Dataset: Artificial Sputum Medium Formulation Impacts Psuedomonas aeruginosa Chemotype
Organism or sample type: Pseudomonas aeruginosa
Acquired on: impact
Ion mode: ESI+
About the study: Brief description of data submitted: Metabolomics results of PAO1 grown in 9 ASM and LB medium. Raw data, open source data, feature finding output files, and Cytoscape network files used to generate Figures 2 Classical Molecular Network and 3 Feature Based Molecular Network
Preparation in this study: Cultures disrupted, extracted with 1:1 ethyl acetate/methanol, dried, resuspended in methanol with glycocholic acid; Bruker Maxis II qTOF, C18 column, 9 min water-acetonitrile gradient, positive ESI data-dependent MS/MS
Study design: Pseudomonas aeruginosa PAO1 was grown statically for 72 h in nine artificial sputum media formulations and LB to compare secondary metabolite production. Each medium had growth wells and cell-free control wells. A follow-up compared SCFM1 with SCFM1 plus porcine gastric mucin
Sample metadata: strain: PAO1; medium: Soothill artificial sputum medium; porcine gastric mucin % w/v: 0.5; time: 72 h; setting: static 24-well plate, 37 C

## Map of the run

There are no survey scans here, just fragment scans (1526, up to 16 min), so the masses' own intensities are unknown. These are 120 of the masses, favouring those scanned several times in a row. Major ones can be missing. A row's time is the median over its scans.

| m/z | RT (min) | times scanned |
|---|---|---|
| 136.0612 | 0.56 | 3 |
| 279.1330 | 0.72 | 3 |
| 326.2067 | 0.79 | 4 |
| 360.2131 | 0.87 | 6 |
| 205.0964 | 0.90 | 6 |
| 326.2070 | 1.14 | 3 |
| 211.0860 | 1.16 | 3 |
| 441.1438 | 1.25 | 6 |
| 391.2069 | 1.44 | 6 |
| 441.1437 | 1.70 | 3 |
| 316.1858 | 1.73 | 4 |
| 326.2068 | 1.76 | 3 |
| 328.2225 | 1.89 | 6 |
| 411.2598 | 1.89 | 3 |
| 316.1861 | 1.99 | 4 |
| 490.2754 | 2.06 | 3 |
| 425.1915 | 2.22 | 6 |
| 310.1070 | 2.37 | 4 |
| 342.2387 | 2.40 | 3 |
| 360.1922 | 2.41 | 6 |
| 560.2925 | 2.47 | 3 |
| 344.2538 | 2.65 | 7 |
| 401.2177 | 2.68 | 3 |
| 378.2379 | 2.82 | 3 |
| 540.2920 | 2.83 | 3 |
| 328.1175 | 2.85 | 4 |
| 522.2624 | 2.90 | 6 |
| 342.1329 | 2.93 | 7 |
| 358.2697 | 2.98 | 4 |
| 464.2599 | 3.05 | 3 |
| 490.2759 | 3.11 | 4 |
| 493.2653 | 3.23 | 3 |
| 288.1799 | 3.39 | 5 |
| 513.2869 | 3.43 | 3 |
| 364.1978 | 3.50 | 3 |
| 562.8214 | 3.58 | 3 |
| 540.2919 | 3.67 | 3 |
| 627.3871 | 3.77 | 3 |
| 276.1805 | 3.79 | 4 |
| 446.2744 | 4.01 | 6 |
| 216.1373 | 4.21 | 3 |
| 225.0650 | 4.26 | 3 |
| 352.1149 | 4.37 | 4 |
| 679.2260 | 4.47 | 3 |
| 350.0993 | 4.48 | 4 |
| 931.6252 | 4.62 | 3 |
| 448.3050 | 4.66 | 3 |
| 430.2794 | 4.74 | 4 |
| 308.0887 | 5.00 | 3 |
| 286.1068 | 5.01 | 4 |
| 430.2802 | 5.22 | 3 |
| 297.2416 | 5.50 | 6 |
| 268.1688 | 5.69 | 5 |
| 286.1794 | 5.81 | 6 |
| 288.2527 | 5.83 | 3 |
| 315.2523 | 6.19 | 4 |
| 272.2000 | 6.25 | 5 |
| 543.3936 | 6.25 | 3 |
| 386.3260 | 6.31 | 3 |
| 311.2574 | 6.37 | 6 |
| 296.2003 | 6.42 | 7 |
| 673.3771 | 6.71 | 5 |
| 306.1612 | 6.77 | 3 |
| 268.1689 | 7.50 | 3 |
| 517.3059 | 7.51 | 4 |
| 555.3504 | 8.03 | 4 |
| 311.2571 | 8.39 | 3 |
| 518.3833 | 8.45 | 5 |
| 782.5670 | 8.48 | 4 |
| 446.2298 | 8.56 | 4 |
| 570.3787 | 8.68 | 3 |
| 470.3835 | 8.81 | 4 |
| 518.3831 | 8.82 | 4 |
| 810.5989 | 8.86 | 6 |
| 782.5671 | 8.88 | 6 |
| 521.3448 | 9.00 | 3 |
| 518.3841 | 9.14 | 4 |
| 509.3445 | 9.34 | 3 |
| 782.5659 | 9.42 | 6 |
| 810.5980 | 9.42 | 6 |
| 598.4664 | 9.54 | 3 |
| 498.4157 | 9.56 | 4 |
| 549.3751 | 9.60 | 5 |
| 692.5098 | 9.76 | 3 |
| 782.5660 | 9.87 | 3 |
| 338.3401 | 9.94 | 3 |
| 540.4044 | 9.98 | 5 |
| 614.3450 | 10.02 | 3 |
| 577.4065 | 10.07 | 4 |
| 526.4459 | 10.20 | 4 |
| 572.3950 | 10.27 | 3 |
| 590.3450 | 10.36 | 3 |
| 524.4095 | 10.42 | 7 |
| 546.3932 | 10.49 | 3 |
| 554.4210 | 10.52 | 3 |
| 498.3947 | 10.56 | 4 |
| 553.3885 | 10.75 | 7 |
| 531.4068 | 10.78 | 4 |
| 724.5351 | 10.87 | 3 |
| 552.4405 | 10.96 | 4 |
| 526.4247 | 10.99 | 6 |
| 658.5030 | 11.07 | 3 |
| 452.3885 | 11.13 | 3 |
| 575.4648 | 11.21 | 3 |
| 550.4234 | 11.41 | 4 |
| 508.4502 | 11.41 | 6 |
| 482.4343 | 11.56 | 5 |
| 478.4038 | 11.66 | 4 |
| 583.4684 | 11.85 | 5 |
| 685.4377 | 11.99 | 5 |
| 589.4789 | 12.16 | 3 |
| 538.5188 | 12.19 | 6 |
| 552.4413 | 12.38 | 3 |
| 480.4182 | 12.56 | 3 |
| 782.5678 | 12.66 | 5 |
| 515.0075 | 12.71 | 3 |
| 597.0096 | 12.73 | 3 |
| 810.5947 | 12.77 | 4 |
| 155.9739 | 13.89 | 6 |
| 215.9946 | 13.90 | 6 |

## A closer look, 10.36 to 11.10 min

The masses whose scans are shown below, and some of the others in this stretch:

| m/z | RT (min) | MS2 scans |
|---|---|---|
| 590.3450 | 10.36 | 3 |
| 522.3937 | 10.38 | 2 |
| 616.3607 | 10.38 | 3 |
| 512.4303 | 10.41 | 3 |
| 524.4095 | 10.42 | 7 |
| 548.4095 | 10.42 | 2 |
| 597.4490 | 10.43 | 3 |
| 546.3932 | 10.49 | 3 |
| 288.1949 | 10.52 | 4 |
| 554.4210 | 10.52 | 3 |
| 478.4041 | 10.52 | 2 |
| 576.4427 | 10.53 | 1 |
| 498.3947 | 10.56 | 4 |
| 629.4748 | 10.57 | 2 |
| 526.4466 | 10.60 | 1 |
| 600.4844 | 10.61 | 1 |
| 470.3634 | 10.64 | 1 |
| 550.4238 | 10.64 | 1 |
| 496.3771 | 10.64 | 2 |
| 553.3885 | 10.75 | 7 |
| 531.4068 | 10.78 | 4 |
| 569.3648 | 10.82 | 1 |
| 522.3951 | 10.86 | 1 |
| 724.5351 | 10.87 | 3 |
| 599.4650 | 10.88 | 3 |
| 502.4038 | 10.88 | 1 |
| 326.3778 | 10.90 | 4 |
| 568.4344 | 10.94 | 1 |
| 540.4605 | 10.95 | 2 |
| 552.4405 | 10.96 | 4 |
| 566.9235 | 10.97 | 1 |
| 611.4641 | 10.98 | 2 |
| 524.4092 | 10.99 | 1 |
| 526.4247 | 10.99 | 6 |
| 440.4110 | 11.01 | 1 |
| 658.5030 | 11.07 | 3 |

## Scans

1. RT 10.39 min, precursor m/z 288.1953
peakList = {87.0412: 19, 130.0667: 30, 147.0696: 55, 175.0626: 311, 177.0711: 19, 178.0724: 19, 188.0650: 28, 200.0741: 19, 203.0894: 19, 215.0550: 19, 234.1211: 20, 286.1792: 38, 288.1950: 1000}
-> Ion formula C18H26NO2+; adduct and structure open. A better scan would help confirm this. (p = 0.93).
Peak formulas, by exact mass: m/z 175.0626 C10H9NO2+•; m/z 288.1950 precursor

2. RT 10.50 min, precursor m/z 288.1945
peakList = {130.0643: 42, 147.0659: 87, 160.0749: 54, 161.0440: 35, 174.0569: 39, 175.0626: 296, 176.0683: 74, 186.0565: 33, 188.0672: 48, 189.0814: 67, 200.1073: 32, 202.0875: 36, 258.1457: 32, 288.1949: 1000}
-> Ion formula C18H26NO2+; adduct and structure open. A better scan would help confirm this.

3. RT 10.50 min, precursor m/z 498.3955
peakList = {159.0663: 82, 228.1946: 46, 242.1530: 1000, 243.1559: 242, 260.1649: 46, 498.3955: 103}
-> Best ion formula, uncertain: C32H52NO3+. (p = 0.72).
Peak formulas, by exact mass: m/z 228.1946 C13H26NO2+; m/z 242.1530 C16H20NO+; m/z 260.1649 C16H22NO2+; m/z 498.3955 precursor

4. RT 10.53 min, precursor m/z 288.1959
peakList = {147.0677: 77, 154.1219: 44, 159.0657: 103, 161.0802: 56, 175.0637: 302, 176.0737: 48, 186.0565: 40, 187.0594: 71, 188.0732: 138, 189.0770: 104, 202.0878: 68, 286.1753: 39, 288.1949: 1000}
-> Ion formula C18H26NO2+; adduct and structure open. A better scan would help confirm this.

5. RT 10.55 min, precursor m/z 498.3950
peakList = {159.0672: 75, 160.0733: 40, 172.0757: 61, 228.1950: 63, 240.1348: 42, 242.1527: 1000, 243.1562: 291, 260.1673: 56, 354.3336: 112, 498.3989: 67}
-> Best ion formula, uncertain: C32H52NO3+. (p = 0.72).
Peak formulas, by exact mass: m/z 172.0757 C11H10NO+; m/z 228.1950 C13H26NO2+; m/z 242.1527 C16H20NO+; m/z 498.3989 precursor

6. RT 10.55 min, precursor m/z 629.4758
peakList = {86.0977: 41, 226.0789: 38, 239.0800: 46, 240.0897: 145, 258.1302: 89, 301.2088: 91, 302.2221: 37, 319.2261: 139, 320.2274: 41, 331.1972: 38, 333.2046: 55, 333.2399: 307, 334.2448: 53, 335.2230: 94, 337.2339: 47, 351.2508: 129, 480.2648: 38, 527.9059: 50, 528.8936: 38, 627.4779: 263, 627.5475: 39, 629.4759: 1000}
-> Unassigned.

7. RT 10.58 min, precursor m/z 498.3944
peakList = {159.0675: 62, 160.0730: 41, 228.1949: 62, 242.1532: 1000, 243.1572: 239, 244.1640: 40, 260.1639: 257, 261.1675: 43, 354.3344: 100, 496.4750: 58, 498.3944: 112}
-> C32H52NO3+; most likely C32H51NO3 as [M+H]+. No structure assigned. (p = 0.70).
Peak formulas, by exact mass: m/z 228.1949 C13H26NO2+; m/z 242.1532 C16H20NO+; m/z 260.1639 C16H22NO2+; m/z 354.3344 C22H44NO2+; m/z 498.3944 precursor
Chance of each structure for C32H51NO3 [M+H]+: 0.13 CCCCCCCCCCCCCCCC(=O)OCCCCCCCc1cc(=O)c2ccccc2[nH]1 (in silico); 0.87 other

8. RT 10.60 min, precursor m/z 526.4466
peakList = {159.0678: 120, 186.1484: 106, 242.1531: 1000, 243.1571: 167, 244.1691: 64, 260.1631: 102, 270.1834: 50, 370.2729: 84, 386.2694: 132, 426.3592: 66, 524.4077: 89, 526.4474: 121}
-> Candidate ion formulas, none certain: C31H60NO5+ 0.26.

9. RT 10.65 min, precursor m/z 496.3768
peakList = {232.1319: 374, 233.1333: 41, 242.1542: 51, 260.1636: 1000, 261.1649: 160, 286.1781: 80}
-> Candidate ion formulas, none certain: C25H55NO6P+ 0.09.

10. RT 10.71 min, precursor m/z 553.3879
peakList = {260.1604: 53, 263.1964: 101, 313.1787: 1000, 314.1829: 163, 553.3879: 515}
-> C30H58NaO5S+; most likely C30H58O5S as [M+Na]+. No structure assigned. (p = 0.71).
Peak formulas, by exact mass: m/z 263.1964 C15H28NaO2+; m/z 313.1787 C15H30NaO3S+; m/z 553.3879 precursor
Chance of each structure for C30H58O5S [M+Na]+: 0.37 Didodecyl 3,3'-sulphinylbispropionate, CCCCCCCCCCCCOC(=O)CC[S+]([O-])CCC(=O)OCCCCCCCCCCCC; 0.63 other

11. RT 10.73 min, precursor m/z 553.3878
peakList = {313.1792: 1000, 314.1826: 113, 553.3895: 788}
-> C30H58NaO5S+; most likely C30H58O5S as [M+Na]+. No structure assigned. (p = 0.71).
Peak formulas, by exact mass: m/z 313.1792 C15H30NaO3S+; m/z 553.3895 precursor
Chance of each structure for C30H58O5S [M+Na]+: 0.37 Didodecyl 3,3'-sulphinylbispropionate, CCCCCCCCCCCCOC(=O)CC[S+]([O-])CCC(=O)OCCCCCCCCCCCC; 0.63 other

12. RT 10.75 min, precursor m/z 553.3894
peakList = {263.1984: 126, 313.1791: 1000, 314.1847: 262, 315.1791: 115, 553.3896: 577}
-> C30H58NaO5S+; most likely C30H58O5S as [M+Na]+. No structure assigned. (p = 0.71).
Peak formulas, by exact mass: m/z 263.1984 C15H28NaO2+; m/z 313.1791 C15H30NaO3S+; m/z 553.3896 precursor
Chance of each structure for C30H58O5S [M+Na]+: 0.37 Didodecyl 3,3'-sulphinylbispropionate, CCCCCCCCCCCCOC(=O)CC[S+]([O-])CCC(=O)OCCCCCCCCCCCC; 0.63 other

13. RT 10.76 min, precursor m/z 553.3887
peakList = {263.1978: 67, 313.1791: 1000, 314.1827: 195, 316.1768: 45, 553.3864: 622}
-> C30H58NaO5S+; most likely C30H58O5S as [M+Na]+. No structure assigned. (p = 0.71).
Peak formulas, by exact mass: m/z 263.1978 C15H28NaO2+; m/z 313.1791 C15H30NaO3S+; m/z 553.3864 precursor
Chance of each structure for C30H58O5S [M+Na]+: 0.37 Didodecyl 3,3'-sulphinylbispropionate, CCCCCCCCCCCCOC(=O)CC[S+]([O-])CCC(=O)OCCCCCCCCCCCC; 0.63 other

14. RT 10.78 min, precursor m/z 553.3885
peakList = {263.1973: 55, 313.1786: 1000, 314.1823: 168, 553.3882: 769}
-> Best ion formula, uncertain: C30H58NaO5S+. Another ion of the same compound would help confirm this.

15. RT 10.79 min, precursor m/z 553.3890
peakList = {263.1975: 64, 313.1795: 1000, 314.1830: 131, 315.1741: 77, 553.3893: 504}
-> C30H58NaO5S+; most likely C30H58O5S as [M+Na]+. No structure assigned. (p = 0.71).
Peak formulas, by exact mass: m/z 263.1975 C15H28NaO2+; m/z 313.1795 C15H30NaO3S+; m/z 553.3893 precursor
Chance of each structure for C30H58O5S [M+Na]+: 0.37 Didodecyl 3,3'-sulphinylbispropionate, CCCCCCCCCCCCOC(=O)CC[S+]([O-])CCC(=O)OCCCCCCCCCCCC; 0.63 other

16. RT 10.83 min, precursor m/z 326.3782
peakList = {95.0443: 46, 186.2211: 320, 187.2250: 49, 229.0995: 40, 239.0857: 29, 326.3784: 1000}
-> [M]+ of C22H48N; probably Didecyl-dimethylammonium, CCCCCCCCCC[N+](C)(C)CCCCCCCCCC or a near isomer. (p = 0.71).
Peak formulas, by exact mass: m/z 186.2211 C12H28N+; m/z 326.3784 precursor

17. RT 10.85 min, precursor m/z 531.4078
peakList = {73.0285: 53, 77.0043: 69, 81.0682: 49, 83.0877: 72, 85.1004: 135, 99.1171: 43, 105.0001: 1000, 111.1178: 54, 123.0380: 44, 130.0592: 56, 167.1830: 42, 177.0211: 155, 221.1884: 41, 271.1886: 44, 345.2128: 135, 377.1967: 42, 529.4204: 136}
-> Comes out with scan 10, and together they fit one molecule, C30H58O5S, as [M+Na]+ there and [M+H]+ here. The ion is then C30H59O5S+.
Peak formulas, by exact mass: m/z 73.0285 C3H5O2+; m/z 85.1004 C6H13+; m/z 99.1171 C7H15+; m/z 105.0001 C3H5O2S+; m/z 177.0211 C6H9O4S+; m/z 271.1886 C15H27O4+
Chance of each structure for C30H58O5S [M+H]+: 0.22 Didodecyl 3,3'-sulphinylbispropionate, CCCCCCCCCCCCOC(=O)CC[S+]([O-])CCC(=O)OCCCCCCCCCCCC; 0.78 other

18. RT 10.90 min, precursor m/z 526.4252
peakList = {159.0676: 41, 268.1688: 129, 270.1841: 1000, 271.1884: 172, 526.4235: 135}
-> C34H56NO3+; most likely C34H55NO3 as [M+H]+. No structure assigned. (p = 0.73).
Peak formulas, by exact mass: m/z 268.1688 C18H22NO+; m/z 270.1841 C18H24NO+; m/z 526.4235 precursor
Chance of each structure for C34H55NO3 [M+H]+: 0.13 CCCCCCCCCCCCCCCC(=O)OCCCCCCCCCc1cc(=O)c2ccccc2[nH]1 (in silico); 0.87 other

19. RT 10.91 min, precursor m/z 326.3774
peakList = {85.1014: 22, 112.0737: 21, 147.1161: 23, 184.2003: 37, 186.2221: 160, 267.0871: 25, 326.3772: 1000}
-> Tentatively Didecyl-dimethylammonium, CCCCCCCCCC[N+](C)(C)CCCCCCCCCC or a related isomer (C22H48N, [M]+). (p = 0.64).
Peak formulas, by exact mass: m/z 85.1014 C6H13+; m/z 186.2221 C12H28N+; m/z 326.3772 precursor

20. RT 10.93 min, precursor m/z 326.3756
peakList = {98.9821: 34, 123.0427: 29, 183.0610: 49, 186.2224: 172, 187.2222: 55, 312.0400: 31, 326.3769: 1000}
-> Best ion formula, uncertain: C22H48N+. A better scan would help confirm this.

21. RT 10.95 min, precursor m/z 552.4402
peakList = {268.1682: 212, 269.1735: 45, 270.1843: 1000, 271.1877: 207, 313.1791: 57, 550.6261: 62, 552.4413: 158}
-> Best ion formula, uncertain: C36H58NO3+. (p = 0.65).
Peak formulas, by exact mass: m/z 268.1682 C18H22NO+; m/z 270.1843 C18H24NO+; m/z 313.1791 C20H25O3+; m/z 552.4413 precursor

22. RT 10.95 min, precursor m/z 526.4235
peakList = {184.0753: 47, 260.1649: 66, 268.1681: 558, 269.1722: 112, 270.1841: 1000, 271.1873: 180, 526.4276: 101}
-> C34H56NO3+; most likely C34H55NO3 as [M+H]+. No structure assigned. (p = 0.73).
Peak formulas, by exact mass: m/z 184.0753 C12H10NO+; m/z 260.1649 C16H22NO2+; m/z 268.1681 C18H22NO+; m/z 270.1841 C18H24NO+; m/z 526.4276 precursor
Chance of each structure for C34H55NO3 [M+H]+: 0.13 CCCCCCCCCCCCCCCC(=O)OCCCCCCCCCc1cc(=O)c2ccccc2[nH]1 (in silico); 0.87 other

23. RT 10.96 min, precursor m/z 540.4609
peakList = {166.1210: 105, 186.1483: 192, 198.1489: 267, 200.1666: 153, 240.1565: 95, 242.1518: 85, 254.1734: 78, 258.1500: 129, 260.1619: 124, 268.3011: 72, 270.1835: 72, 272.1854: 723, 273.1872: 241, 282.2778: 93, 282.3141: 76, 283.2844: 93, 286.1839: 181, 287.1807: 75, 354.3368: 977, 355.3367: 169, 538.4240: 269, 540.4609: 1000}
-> Candidate ion formulas, none certain: C32H62NO5+ 0.63. If C32H62NO5+: fragments: 354.3368 C22H44NO2+, 282.3141 C19H40N+, 282.2778 C18H36NO+, 272.1854 C14H26NO4+, 270.1835 C18H24NO+, 198.1489 C11H20NO2+, 186.1483 C10H20NO2+.

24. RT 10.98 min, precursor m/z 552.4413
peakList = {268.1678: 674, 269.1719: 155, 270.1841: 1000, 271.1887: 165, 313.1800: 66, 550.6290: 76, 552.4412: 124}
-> Best ion formula, uncertain: C36H58NO3+. (p = 0.65).
Peak formulas, by exact mass: m/z 270.1841 C18H24NO+; m/z 313.1800 C20H25O3+; m/z 552.4412 precursor

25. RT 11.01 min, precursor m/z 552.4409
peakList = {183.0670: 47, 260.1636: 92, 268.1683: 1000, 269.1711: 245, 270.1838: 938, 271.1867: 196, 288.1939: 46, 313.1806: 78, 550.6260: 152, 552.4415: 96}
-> Best ion formula, uncertain: C36H58NO3+. (p = 0.65).
Peak formulas, by exact mass: m/z 260.1636 C16H22NO2+; m/z 268.1683 C18H22NO+; m/z 270.1838 C18H24NO+; m/z 288.1939 C18H26NO2+; m/z 313.1806 C20H25O3+; m/z 552.4415 precursor

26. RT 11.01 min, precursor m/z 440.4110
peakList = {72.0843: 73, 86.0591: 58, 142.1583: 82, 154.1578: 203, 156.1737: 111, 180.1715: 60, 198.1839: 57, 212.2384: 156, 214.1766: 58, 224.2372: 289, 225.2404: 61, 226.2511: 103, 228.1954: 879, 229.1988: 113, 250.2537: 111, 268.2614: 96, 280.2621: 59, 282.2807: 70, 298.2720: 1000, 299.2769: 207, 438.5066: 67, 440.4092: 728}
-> Small ions: 156.1737 C10H22N+, 142.1583 C9H20N+, 86.0591 C4H8NO+.

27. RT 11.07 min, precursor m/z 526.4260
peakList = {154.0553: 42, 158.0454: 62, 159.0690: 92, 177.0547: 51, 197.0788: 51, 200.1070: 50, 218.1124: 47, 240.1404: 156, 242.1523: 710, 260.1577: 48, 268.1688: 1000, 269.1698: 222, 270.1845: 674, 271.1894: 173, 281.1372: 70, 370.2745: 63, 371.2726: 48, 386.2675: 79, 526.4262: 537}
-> Best ion formula, uncertain: C34H56NO3+. A better scan would help confirm this. (p = 0.70).
Peak formulas, by exact mass: m/z 177.0547 C10H9O3+; m/z 200.1070 C13H14NO+; m/z 268.1688 C18H22NO+; m/z 270.1845 C18H24NO+; m/z 370.2745 C24H36NO2+; m/z 386.2675 C24H36NO3+; m/z 526.4262 precursor

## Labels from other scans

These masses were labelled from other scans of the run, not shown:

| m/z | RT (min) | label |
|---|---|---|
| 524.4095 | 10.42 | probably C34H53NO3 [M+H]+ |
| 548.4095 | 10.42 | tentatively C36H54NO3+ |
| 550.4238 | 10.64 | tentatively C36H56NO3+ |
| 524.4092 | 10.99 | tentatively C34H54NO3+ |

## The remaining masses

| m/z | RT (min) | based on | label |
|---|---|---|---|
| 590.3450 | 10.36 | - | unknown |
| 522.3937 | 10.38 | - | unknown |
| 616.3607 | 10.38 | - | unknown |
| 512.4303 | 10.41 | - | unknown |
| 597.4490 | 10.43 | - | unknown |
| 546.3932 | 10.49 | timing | probably [M+Na]+ of the molecule that gives 524.4095 (C34H53NO3) |
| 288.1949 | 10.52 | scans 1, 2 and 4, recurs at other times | probably C18H26NO2+ (perhaps background, or a peak's tail) |
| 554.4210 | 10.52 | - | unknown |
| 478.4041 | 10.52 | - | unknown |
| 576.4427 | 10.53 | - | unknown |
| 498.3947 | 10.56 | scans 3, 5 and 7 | probably C32H51NO3 [M+H]+ |
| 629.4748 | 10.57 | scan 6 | unknown |
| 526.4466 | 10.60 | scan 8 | unknown |
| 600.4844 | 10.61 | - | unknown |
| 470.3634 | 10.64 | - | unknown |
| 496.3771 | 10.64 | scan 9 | unknown |
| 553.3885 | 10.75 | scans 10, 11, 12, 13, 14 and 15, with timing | probably [M+Na]+ of the molecule that gives 531.4068 (C30H58O5S) |
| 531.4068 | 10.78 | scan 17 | probably C30H58O5S [M+H]+ |
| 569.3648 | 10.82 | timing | probably [M+K]+ of the molecule that gives 531.4068 (C30H58O5S) |
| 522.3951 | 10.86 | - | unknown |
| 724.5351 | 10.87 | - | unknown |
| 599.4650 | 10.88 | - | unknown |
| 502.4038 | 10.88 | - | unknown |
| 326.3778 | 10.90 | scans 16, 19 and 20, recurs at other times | likely Didecyl-dimethylammonium or an isomer, C22H48N [M]+, usually a lab contaminant (perhaps background, or a peak's tail) |
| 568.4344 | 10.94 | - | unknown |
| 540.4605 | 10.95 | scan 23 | unknown |
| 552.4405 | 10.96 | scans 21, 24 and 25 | tentatively C36H58NO3+ |
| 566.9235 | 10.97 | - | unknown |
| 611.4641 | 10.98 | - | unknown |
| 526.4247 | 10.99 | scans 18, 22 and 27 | probably C34H55NO3 [M+H]+ |
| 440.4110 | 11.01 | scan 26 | unknown |
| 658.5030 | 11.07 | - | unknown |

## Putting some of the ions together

- At 10.42 min, 2 masses probably come from one molecule, C34H53NO3: 524.4095 [M+H]+ and 546.3932 [M+Na]+.
- At 10.78 min, 3 masses probably come from one molecule, C30H58O5S: 531.4068 [M+H]+, 553.3885 [M+Na]+ and 569.3648 [M+K]+.